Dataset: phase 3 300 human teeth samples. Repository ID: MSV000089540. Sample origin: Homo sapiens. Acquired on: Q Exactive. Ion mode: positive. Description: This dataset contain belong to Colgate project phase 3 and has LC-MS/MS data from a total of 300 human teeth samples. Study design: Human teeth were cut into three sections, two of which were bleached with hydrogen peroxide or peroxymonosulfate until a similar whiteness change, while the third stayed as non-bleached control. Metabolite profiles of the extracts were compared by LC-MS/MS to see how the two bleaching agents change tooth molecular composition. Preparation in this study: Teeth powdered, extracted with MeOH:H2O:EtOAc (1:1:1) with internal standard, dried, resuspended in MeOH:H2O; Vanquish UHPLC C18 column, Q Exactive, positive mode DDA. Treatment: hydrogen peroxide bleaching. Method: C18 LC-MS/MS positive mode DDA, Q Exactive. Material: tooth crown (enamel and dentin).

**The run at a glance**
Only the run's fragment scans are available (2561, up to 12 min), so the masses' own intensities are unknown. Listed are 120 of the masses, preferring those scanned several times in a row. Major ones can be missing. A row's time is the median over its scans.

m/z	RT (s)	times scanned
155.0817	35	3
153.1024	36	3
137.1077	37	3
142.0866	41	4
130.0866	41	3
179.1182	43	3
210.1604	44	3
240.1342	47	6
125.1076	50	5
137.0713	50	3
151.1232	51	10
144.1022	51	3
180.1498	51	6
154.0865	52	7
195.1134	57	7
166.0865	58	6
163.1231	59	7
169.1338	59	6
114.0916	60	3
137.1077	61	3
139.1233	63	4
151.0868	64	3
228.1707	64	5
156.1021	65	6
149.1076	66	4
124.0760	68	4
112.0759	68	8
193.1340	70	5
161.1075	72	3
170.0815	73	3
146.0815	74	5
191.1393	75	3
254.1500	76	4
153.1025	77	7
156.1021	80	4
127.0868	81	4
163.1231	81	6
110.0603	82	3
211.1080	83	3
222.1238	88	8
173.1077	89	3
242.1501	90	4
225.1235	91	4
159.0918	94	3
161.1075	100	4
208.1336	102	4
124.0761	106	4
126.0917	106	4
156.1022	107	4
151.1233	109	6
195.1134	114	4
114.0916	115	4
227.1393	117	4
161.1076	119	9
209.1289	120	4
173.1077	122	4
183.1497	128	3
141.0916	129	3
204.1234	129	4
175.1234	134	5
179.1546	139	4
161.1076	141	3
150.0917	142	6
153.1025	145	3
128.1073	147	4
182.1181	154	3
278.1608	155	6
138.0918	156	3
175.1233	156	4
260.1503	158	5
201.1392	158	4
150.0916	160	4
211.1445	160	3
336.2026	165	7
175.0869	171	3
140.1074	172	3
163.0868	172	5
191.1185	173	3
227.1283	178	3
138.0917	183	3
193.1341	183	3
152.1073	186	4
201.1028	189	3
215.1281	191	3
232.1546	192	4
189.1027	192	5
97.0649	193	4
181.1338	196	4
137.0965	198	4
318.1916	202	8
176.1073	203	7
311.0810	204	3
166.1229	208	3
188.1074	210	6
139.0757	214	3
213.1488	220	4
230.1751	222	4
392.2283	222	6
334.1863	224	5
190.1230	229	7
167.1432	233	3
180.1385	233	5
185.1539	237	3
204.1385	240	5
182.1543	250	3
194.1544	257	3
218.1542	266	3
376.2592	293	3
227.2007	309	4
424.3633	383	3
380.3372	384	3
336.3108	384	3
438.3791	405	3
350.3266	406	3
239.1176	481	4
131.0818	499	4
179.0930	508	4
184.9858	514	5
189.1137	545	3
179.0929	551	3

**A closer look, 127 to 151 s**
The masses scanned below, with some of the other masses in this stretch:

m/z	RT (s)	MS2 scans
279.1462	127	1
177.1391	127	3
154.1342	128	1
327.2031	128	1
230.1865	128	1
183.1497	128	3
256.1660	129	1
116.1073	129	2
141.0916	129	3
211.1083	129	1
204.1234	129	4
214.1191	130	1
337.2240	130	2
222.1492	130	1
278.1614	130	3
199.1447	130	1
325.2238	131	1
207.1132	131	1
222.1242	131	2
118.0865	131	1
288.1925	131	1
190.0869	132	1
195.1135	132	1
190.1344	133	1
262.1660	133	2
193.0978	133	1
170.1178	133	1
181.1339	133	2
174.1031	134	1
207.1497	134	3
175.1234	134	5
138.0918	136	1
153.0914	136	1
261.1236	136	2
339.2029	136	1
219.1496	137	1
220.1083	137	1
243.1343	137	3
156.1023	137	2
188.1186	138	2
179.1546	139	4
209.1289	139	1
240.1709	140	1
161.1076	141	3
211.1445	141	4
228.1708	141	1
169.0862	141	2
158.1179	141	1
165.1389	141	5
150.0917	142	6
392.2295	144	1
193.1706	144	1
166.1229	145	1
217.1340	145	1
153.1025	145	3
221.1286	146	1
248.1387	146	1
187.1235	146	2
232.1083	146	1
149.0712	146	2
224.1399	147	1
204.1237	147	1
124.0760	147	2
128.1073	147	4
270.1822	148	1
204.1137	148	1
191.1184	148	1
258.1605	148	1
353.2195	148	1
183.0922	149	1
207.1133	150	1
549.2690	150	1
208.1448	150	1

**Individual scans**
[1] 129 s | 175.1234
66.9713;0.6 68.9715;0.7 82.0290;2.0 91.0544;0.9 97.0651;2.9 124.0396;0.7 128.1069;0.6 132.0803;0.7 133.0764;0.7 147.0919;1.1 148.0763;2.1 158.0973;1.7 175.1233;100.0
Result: Composition C11H15N2+; not identified further. This scan alone may not settle the call.

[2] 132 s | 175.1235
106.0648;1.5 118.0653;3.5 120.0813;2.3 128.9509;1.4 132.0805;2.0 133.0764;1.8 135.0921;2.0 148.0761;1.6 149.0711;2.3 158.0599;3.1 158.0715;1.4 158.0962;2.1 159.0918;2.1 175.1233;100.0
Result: Likely formula C11H14N2 ([M+H]+, ion C11H15N2+).
Candidates for C11H14N2 [M+H]+, with the chance of each: 5,6,8,9,10,10a-hexahydropyrrolo[2,1-a][2,6]naphthyridine, c1cc2c(cn1)CCN1CCCC21: 0.11; spiro[3,4-dihydro-1H-quinoline-2,1'-cyclopropane]-7-amine, Nc1ccc2c(c1)NC1(CC2)CC1: 0.10; 2-pyridin-3-yl-7-azabicyclo[2.2.1]heptane, c1cncc(C2CC3CCC2N3)c1: 0.05; 2-methyl-6-(2,3,4,5-tetrahydropyridin-6-yl)pyridine, Cc1cccc(C2=NCCCC2)n1: 0.04; something else: 0.70
Fragment ions: 106.0648 C7H8N+ (C4H7N lost); 118.0653 C8H8N+ (C3H7N lost); 120.0813 C8H10N+ (C3H5N lost); 132.0805 C9H10N+ (C2H5N lost); 133.0764 C8H9N2+ (C3H6 lost); 135.0921 C8H11N2+ (C3H4 lost); 158.0962 C11H12N+ (NH3 lost); 159.0918 C10H11N2+ (CH4 lost); 175.1233 C11H15N2+ precursor

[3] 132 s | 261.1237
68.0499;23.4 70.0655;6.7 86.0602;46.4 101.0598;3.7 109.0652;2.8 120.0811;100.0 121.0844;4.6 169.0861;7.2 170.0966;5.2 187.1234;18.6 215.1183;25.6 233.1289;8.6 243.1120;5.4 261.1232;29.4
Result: Likely cyclo(-L-Phe-D-6-Hyp), O=C1C(Cc2ccccc2)N=C(O)C2(O)CCCN12 or a close isomer (C14H16N2O3, [M+H]+). Likely class: Carboxylic acids and derivatives.
Fragment ions: 68.0499 C4H6N+; 70.0655 C4H8N+; 86.0602 C4H8NO+; 120.0811 C8H10N+; 169.0861 C9H13O3+ (C5H4N2 lost); 170.0966 C12H12N+ (C2H5NO3 lost); 187.1234 C12H15N2+ (C2H2O3 lost); 215.1183 C13H15N2O+ (CH2O2 lost); 233.1289 C13H17N2O2+ (CO lost); 261.1232 C14H17N2O3+ precursor

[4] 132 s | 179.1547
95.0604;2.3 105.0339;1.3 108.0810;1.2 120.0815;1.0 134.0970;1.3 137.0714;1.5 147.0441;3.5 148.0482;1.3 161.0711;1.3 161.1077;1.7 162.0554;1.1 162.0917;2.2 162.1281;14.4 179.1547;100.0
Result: Best ion formula, uncertain: C11H19N2+.
Fragment ions: 95.0604 C5H7N2+ (C6H12 lost); 108.0810 C7H10N+ (C4H9N lost); 120.0815 C8H10N+ (C3H9N lost); 134.0970 C9H12N+ (C2H7N lost); 162.1281 C11H16N+ (NH3 lost); 179.1547 C11H19N2+ precursor

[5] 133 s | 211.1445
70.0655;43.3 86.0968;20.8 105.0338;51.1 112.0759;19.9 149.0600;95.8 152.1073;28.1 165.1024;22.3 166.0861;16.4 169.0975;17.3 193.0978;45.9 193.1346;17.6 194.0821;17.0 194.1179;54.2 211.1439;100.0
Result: Likely formula C11H18N2O2 ([M+H]+, ion C11H19N2O2+).
Fragment ions: 70.0655 C4H8N+; 86.0968 C5H12N+; 105.0338 C7H5O+; 112.0759 C6H10NO+ (C5H9NO lost); 152.1073 C9H14NO+ (C2H5NO lost); 165.1024 C9H13N2O+ (C2H6O lost); 166.0861 C9H12NO2+ (C2H7N lost); 169.0975 C8H13N2O2+ (C3H6 lost); 193.1346 C11H17N2O+ (H2O lost); 194.1179 C11H16NO2+ (NH3 lost); 211.1439 C11H19N2O2+ precursor

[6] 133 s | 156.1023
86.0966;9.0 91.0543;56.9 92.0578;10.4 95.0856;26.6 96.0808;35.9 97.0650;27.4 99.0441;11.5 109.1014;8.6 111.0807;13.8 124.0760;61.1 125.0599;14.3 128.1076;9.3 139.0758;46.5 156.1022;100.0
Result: Likely formula C8H13NO2 ([M+H]+, ion C8H14NO2+).
Fragment ions: 86.0966 C5H12N+ (C3H2O2 lost); 91.0543 C7H7+; 95.0856 C7H11+ (CH3NO2 lost); 96.0808 C6H10N+ (C2H4O2 lost); 97.0650 C6H9O+ (C2H5NO lost); 99.0441 C5H7O2+ (C3H7N lost); 111.0807 C7H11O+ (CH3NO lost); 124.0760 C7H10NO+ (CH4O lost); 125.0599 C7H9O2+ (CH5N lost); 128.1076 C7H14NO+ (CO lost); 139.0758 C8H11O2+ (NH3 lost); 156.1022 C8H14NO2+ precursor

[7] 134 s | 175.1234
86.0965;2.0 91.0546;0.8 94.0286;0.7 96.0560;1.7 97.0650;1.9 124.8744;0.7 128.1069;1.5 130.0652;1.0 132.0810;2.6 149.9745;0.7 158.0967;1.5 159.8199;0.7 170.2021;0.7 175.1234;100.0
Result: Composition C11H15N2+; not identified further.

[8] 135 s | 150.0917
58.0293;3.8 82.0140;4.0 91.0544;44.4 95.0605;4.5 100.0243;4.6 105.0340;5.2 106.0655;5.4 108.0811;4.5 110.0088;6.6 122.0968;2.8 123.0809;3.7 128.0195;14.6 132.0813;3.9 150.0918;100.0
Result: Likely formula C9H11NO ([M+H]+, ion C9H12NO+).
Candidates for C9H11NO [M+H]+, with the chance of each: N-Methyl-2-phenylacetamide, CNC(=O)Cc1ccccc1: 0.14; N-benzylacetamide, CC(=O)NCc1ccccc1: 0.07; something else: 0.79
Fragment ions: 58.0293 C2H4NO+ (C7H8 lost); 91.0544 C7H7+ (C2H5NO lost); 105.0340 C7H5O+ (C2H7N lost); 106.0655 C7H8N+ (C2H4O lost); 108.0811 C7H10N+ (C2H2O lost); 122.0968 C8H12N+ (CO lost); 123.0809 C8H11O+ (HCN lost); 132.0813 C9H10N+ (H2O lost); 150.0918 C9H12NO+ precursor

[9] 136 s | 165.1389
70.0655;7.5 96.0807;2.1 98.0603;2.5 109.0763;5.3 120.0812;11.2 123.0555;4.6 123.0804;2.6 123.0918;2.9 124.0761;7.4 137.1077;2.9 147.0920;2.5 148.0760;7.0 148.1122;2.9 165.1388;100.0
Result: Best ion formula, uncertain: C10H17N2+.
Fragment ions: 70.0655 C4H8N+ (C6H9N lost); 96.0807 C6H10N+ (C4H7N lost); 109.0763 C6H9N2+ (C4H8 lost); 120.0812 C8H10N+ (C2H7N lost); 123.0918 C7H11N2+ (C3H6 lost); 137.1077 C8H13N2+ (C2H4 lost); 148.1122 C10H14N+ (NH3 lost); 165.1388 C10H17N2+ precursor

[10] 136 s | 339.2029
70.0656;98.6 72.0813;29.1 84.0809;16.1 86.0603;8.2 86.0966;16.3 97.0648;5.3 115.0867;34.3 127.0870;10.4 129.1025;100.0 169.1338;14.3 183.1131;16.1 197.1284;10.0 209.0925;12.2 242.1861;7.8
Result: Likely formula C16H26N4O4 ([M+H]+, ion C16H27N4O4+).
Fragment ions: 70.0656 C4H8N+; 72.0813 C4H10N+; 84.0809 C5H10N+; 86.0603 C4H8NO+; 86.0966 C5H12N+; 97.0648 C6H9O+; 115.0867 C5H11N2O+; 127.0870 C6H11N2O+; 129.1025 C6H13N2O+; 169.1338 C9H17N2O+; 183.1131 C9H15N2O2+; 197.1284 C10H17N2O2+; 209.0925 C10H13N2O3+; 242.1861 C12H24N3O2+ (C4H3NO2 lost)

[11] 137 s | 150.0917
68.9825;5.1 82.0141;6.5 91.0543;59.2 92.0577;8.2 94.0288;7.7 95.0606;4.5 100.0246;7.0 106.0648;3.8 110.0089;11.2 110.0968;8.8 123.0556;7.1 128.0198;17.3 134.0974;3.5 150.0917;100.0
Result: Likely formula C9H11NO ([M+H]+, ion C9H12NO+).
Candidates for C9H11NO [M+H]+, with the chance of each: N-Methyl-2-phenylacetamide, CNC(=O)Cc1ccccc1: 0.14; N-benzylacetamide, CC(=O)NCc1ccccc1: 0.07; something else: 0.79
Fragment ions: 91.0543 C7H7+ (C2H5NO lost); 94.0288 C5H4NO+ (C4H8 lost); 106.0648 C7H8N+ (C2H4O lost); 150.0917 C9H12NO+ precursor

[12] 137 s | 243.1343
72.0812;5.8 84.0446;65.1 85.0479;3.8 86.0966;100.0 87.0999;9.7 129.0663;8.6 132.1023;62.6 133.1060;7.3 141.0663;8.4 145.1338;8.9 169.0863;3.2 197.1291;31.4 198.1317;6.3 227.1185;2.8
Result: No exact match. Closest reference: Pyroglutamylvaline, CC(C)C(NC(=O)C1CCC(=O)N1)C(=O)O ([M+H]+ 229.1183), shifted by +14.0157 (+CH2). 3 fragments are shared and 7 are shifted. So [M+H]+ of C11H18N2O4. Reads as one more CH2 (methylated form or homolog). Treat the relationship as a lead only.
Fragment ions: 72.0812 C4H10N+; 84.0446 C4H6NO+; 86.0966 C5H12N+; 129.0663 C5H9N2O2+; 132.1023 C6H14NO2+; 197.1291 C10H17N2O2+ (CH2O2 lost)

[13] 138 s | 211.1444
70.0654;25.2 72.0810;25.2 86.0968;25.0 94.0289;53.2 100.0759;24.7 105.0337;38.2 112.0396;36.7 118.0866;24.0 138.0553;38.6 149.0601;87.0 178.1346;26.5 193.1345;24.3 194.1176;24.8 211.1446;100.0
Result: Likely formula C11H18N2O2 ([M+H]+, ion C11H19N2O2+).
Fragment ions: 70.0654 C4H8N+; 72.0810 C4H10N+; 86.0968 C5H12N+; 94.0289 C5H4NO+; 100.0759 C5H10NO+; 105.0337 C7H5O+; 112.0396 C5H6NO2+ (C6H13N lost); 118.0866 C5H12NO2+ (C6H7N lost); 138.0553 C7H8NO2+ (C4H11N lost); 193.1345 C11H17N2O+ (H2O lost); 194.1176 C11H16NO2+ (NH3 lost); 211.1446 C11H19N2O2+ precursor

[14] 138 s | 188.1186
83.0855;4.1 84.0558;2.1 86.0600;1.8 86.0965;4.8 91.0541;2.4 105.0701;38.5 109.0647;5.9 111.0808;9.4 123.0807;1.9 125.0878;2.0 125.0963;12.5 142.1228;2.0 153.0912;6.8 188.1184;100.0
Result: Low-mass fragments fit 125.0963 C8H13O+, 123.0807 C8H11O+, 111.0808 C7H11O+, 105.0701 C8H9+, 91.0541 C7H7+, 86.0965 C5H12N+, 84.0558 C3H6N3+, 83.0855 C6H11+.

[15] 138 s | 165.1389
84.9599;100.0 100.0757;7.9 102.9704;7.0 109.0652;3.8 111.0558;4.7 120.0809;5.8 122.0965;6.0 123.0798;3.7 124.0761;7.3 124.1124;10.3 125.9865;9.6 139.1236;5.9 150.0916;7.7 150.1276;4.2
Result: Best ion formula, uncertain: C10H17N2+. This scan alone may not settle the call. Much of the strong signal is not assigned to this ion.

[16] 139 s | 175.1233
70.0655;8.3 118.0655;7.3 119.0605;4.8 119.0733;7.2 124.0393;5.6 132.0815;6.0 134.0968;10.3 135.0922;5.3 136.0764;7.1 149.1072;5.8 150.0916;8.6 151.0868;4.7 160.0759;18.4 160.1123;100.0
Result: Best ion formula, uncertain: C11H15N2+.

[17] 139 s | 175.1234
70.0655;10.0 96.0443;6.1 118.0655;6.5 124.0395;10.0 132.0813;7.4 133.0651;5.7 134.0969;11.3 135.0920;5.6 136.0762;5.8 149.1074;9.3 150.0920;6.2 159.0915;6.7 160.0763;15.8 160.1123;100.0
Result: Best ion formula, uncertain: C11H15N2+.

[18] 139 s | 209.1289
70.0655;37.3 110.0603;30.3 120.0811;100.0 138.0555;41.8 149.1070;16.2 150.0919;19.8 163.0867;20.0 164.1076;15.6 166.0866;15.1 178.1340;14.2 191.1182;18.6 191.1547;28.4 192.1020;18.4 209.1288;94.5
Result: Composition C11H17N2O2+; not identified further.
Fragment ions: 70.0655 C4H8N+; 110.0603 C6H8NO+ (C5H9NO lost); 120.0811 C8H10N+ (C3H7NO2 lost); 138.0555 C7H8NO2+ (C4H9N lost); 149.1070 C9H13N2+ (C2H4O2 lost); 150.0919 C9H12NO+ (C2H5NO lost); 163.0867 C9H11N2O+ (C2H6O lost); 164.1076 C10H14NO+ (CH3NO lost); 166.0866 C9H12NO2+ (C2H5N lost); 191.1182 C11H15N2O+ (H2O lost); 192.1020 C11H14NO2+ (NH3 lost); 209.1288 C11H17N2O2+ precursor

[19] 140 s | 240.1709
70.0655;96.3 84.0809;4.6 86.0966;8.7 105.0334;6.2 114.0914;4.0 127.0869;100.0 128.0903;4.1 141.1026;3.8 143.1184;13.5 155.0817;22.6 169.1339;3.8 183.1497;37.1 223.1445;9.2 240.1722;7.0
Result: Composition C12H22N3O2+; not identified further. Likely class: Carboxylic acids and derivatives.
Fragment ions: 70.0655 C4H8N+; 84.0809 C5H10N+; 86.0966 C5H12N+; 105.0334 C7H5O+; 114.0914 C6H12NO+; 127.0869 C6H11N2O+; 143.1184 C7H15N2O+ (C5H7NO lost); 155.0817 C7H11N2O2+ (C5H11N lost); 183.1497 C10H19N2O+ (C2H3NO lost); 223.1445 C12H19N2O2+ (NH3 lost); 240.1722 C12H22N3O2+ precursor

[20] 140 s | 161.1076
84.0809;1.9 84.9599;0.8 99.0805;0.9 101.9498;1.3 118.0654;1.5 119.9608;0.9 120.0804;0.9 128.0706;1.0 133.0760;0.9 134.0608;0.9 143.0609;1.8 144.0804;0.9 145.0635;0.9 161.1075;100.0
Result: Composition C10H13N2+; not identified further.

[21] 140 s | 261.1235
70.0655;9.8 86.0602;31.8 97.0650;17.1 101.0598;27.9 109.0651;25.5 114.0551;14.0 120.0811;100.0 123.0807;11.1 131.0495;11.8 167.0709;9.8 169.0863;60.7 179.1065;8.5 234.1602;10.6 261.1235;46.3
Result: Composition C14H17N2O3+; not identified further.
Fragment ions: 70.0655 C4H8N+; 86.0602 C4H8NO+; 97.0650 C6H9O+; 101.0598 C5H9O2+; 109.0651 C7H9O+; 114.0551 C5H8NO2+; 120.0811 C8H10N+; 123.0807 C8H11O+; 131.0495 C9H7O+; 167.0709 C9H11O3+ (C5H6N2 lost); 169.0863 C9H13O3+ (C5H4N2 lost); 179.1065 C11H15O2+ (C3H2N2O lost); 261.1235 C14H17N2O3+ precursor

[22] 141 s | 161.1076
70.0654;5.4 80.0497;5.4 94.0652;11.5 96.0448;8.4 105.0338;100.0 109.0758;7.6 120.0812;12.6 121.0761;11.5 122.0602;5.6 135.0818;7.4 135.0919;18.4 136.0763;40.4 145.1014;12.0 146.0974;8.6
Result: Best ion formula, uncertain: C10H13N2+. This scan alone may not settle the call. Much of the strong signal is not assigned to this ion.

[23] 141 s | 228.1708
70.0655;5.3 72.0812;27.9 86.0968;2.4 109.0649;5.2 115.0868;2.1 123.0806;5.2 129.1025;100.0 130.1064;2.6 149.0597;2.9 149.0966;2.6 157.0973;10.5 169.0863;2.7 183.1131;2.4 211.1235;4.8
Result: Best ion formula, uncertain: C11H22N3O2+.
Fragment ions: 70.0655 C4H8N+; 72.0812 C4H10N+; 109.0649 C7H9O+; 123.0806 C8H11O+; 129.1025 C6H13N2O+ (C5H9NO lost); 157.0973 C7H13N2O2+ (C4H9N lost)

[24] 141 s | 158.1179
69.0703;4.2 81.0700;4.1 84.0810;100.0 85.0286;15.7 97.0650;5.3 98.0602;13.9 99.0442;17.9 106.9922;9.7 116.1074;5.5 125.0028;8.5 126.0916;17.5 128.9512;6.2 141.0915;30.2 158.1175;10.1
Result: Composition C8H16NO2+; not identified further.
Fragment ions: 69.0703 C5H9+ (C3H7NO2 lost); 81.0700 C6H9+ (C2H7NO2 lost); 84.0810 C5H10N+ (C3H6O2 lost); 85.0286 C4H5O2+ (C4H11N lost); 97.0650 C6H9O+ (C2H7NO lost); 98.0602 C5H8NO+ (C3H8O lost); 99.0442 C5H7O2+ (C3H9N lost); 116.1074 C6H14NO+ (C2H2O lost); 126.0916 C7H12NO+ (CH4O lost); 141.0915 C8H13O2+ (NH3 lost); 158.1175 C8H16NO2+ precursor

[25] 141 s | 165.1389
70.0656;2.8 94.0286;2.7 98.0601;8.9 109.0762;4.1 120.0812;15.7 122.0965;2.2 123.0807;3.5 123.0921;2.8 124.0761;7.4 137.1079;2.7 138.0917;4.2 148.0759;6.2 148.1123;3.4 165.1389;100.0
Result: Best ion formula, uncertain: C10H17N2+.
Fragment ions: 70.0656 C4H8N+ (C6H9N lost); 109.0762 C6H9N2+ (C4H8 lost); 120.0812 C8H10N+ (C2H7N lost); 122.0965 C8H12N+ (C2H5N lost); 123.0921 C7H11N2+ (C3H6 lost); 137.1079 C8H13N2+ (C2H4 lost); 148.1123 C10H14N+ (NH3 lost); 165.1389 C10H17N2+ precursor

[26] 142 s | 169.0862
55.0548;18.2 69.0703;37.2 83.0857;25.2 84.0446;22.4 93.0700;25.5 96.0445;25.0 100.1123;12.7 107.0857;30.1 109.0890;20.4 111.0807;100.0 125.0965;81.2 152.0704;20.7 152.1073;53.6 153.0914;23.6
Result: Composition C9H13O3+; not identified further.
Fragment ions: 55.0548 C4H7+; 69.0703 C5H9+; 83.0857 C6H11+ (C3H2O3 lost); 93.0700 C7H9+ (C2H4O3 lost); 107.0857 C8H11+ (CH2O3 lost); 111.0807 C7H11O+ (C2H2O2 lost); 125.0965 C8H13O+ (CO2 lost)

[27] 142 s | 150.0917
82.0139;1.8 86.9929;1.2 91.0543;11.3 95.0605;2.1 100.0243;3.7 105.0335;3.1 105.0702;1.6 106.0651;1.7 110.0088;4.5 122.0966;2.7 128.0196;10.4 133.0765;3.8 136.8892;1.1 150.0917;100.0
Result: Likely formula C9H11NO ([M+H]+, ion C9H12NO+).

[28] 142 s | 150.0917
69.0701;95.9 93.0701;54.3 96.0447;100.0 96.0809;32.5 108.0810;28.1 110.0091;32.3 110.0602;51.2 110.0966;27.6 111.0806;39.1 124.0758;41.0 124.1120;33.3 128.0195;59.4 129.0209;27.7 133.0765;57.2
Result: Composition C9H12NO+; not identified further.
Fragment ions: 69.0701 C5H9+ (C4H3NO lost); 93.0701 C7H9+ (C2H3NO lost); 96.0447 C5H6NO+ (C4H6 lost); 96.0809 C6H10N+ (C3H2O lost); 108.0810 C7H10N+ (C2H2O lost); 110.0602 C6H8NO+ (C3H4 lost); 111.0806 C7H11O+ (C2HN lost); 124.0758 C7H10NO+ (C2H2 lost)

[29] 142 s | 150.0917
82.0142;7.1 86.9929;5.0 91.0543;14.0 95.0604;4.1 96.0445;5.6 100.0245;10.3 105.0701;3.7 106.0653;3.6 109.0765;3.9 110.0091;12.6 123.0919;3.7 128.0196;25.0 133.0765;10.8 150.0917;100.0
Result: Best ion formula, uncertain: C9H12NO+.

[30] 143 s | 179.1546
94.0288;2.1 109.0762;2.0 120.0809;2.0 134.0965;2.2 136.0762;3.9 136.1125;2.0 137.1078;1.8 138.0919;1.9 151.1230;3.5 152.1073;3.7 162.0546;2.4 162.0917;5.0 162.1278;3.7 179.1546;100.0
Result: Best ion formula, uncertain: C11H19N2+.

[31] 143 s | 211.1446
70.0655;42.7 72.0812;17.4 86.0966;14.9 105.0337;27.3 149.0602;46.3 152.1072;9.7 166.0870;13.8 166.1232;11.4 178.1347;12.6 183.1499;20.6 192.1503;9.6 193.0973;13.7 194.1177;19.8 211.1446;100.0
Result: Likely formula C11H18N2O2 ([M+H]+, ion C11H19N2O2+).
Fragment ions: 70.0655 C4H8N+; 72.0812 C4H10N+; 86.0966 C5H12N+; 105.0337 C7H5O+; 152.1072 C9H14NO+ (C2H5NO lost); 166.0870 C9H12NO2+ (C2H7N lost); 166.1232 C10H16NO+ (CH3NO lost); 183.1499 C10H19N2O+ (CO lost); 194.1177 C11H16NO2+ (NH3 lost); 211.1446 C11H19N2O2+ precursor

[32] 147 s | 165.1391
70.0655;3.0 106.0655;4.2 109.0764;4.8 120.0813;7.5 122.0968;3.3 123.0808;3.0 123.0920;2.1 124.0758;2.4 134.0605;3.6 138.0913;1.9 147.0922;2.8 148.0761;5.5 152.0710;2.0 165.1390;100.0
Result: Best ion formula, uncertain: C10H17N2+.
Candidates for C10H16N2 [M+H]+, with the chance of each: C1=C(C2=NCCCC2)CCCN1: 0.11; something else: 0.89
Fragment ions: 70.0655 C4H8N+ (C6H9N lost); 106.0655 C7H8N+ (C3H9N lost); 109.0764 C6H9N2+ (C4H8 lost); 120.0813 C8H10N+ (C2H7N lost); 122.0968 C8H12N+ (C2H5N lost); 123.0920 C7H11N2+ (C3H6 lost); 165.1390 C10H17N2+ precursor

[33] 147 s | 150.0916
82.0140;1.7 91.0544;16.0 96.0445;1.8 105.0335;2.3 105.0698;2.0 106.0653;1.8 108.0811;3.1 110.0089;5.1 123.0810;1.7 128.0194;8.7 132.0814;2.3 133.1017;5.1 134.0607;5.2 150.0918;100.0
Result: Best ion formula, uncertain: C9H12NO+.
Fragment ions: 91.0544 C7H7+ (C2H5NO lost); 96.0445 C5H6NO+ (C4H6 lost); 105.0335 C7H5O+ (C2H7N lost); 105.0698 C8H9+ (CH3NO lost); 106.0653 C7H8N+ (C2H4O lost); 108.0811 C7H10N+ (C2H2O lost); 123.0810 C8H11O+ (HCN lost); 132.0814 C9H10N+ (H2O lost); 134.0607 C8H8NO+ (CH4 lost); 150.0918 C9H12NO+ precursor

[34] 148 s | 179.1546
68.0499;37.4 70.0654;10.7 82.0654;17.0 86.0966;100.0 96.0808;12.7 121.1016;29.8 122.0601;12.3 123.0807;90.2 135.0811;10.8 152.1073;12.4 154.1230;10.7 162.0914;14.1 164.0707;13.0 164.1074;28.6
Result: Likely formula C11H18N2 ([M+H]+, ion C11H19N2+). This scan alone may not settle the call.
Fragment ions: 68.0499 C4H6N+; 70.0654 C4H8N+; 82.0654 C5H8N+ (C6H11N lost); 86.0966 C5H12N+ (C6H7N lost); 96.0808 C6H10N+ (C5H9N lost); 121.1016 C9H13+ (C2H6N2 lost)

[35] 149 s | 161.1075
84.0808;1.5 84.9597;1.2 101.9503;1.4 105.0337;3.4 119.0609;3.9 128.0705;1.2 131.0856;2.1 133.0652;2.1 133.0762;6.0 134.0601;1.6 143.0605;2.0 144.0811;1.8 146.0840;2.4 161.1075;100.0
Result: Best ion formula, uncertain: C10H13N2+.
Candidates for C10H12N2 [M+H]+, with the chance of each: 2,8-diazatricyclo[7.3.0.03,7]dodeca-1,3(7),8-triene, C1Cc2nc3c(nc2C1)CCC3: 0.11; something else: 0.89
Fragment ions: 84.0808 C5H10N+ (C5H3N lost); 119.0609 C7H7N2+ (C3H6 lost); 133.0762 C8H9N2+ (C2H4 lost); 144.0811 C10H10N+ (NH3 lost); 146.0840 C9H10N2+•; 161.1075 C10H13N2+ precursor

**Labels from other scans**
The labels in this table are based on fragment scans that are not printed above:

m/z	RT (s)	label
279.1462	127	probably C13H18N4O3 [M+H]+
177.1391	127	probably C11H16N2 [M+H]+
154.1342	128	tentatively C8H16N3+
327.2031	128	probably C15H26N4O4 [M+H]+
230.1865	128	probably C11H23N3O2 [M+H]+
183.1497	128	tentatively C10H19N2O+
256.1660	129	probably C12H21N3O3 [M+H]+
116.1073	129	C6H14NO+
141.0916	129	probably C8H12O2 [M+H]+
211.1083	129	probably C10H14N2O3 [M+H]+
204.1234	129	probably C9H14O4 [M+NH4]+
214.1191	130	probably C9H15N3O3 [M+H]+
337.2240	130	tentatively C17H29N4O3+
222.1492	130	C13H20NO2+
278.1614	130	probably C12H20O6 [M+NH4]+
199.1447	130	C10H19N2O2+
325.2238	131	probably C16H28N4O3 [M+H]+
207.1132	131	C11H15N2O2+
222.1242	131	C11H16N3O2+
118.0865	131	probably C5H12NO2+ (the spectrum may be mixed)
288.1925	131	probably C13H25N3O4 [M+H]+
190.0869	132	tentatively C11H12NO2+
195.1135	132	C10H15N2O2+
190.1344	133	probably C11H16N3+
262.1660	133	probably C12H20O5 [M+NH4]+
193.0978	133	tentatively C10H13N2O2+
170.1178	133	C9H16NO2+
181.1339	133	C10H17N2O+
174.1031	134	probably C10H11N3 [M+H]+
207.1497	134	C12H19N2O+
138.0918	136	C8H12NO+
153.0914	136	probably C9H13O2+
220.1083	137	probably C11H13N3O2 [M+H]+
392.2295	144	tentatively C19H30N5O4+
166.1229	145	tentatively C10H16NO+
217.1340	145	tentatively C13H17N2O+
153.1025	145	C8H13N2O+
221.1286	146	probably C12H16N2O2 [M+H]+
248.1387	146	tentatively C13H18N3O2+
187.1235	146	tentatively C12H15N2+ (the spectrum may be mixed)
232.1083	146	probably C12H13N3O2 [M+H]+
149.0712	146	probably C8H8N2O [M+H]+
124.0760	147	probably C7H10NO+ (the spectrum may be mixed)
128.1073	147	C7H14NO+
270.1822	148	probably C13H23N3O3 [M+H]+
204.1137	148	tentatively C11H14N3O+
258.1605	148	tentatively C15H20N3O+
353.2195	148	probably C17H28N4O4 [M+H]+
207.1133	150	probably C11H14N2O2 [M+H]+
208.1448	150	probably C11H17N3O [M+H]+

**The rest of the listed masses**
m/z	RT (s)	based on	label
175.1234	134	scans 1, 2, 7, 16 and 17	probably C11H14N2 [M+H]+
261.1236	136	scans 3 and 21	likely cyclo(-L-Phe-D-6-Hyp) or an isomer, C14H16N2O3 [M+H]+
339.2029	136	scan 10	probably C16H26N4O4 [M+H]+
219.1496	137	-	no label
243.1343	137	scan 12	probably C11H18N2O4 [M+H]+
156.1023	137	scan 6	probably C8H13NO2 [M+H]+
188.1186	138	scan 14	no label
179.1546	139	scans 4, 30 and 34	probably C11H18N2 [M+H]+
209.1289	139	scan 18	C11H17N2O2+
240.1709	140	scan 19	C12H22N3O2+
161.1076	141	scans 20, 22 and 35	probably C10H13N2+
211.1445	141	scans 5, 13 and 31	probably C11H18N2O2 [M+H]+
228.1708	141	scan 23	tentatively C11H22N3O2+
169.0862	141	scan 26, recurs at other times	C9H13O3+ (perhaps background, or a peak's tail)
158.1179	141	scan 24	C8H16NO2+
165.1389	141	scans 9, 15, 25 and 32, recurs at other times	tentatively C10H17N2+ (perhaps background, or a peak's tail)
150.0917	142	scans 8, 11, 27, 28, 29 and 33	probably C9H11NO [M+H]+
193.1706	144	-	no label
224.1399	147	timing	probably [M+NH4]+ of the molecule that gives 207.1133 (C11H14N2O2)
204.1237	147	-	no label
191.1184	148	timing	probably [M+H-NH3]+ of the molecule that gives 208.1448 (C11H17N3O)
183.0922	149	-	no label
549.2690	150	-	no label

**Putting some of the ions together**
- At 150 s, 2 masses probably come from one molecule, C11H14N2O2: 207.1133 [M+H]+ and 224.1399 [M+NH4]+.
- At 150 s, 2 masses probably come from one molecule, C11H17N3O: 208.1448 [M+H]+ and 191.1184 [M+H-NH3]+.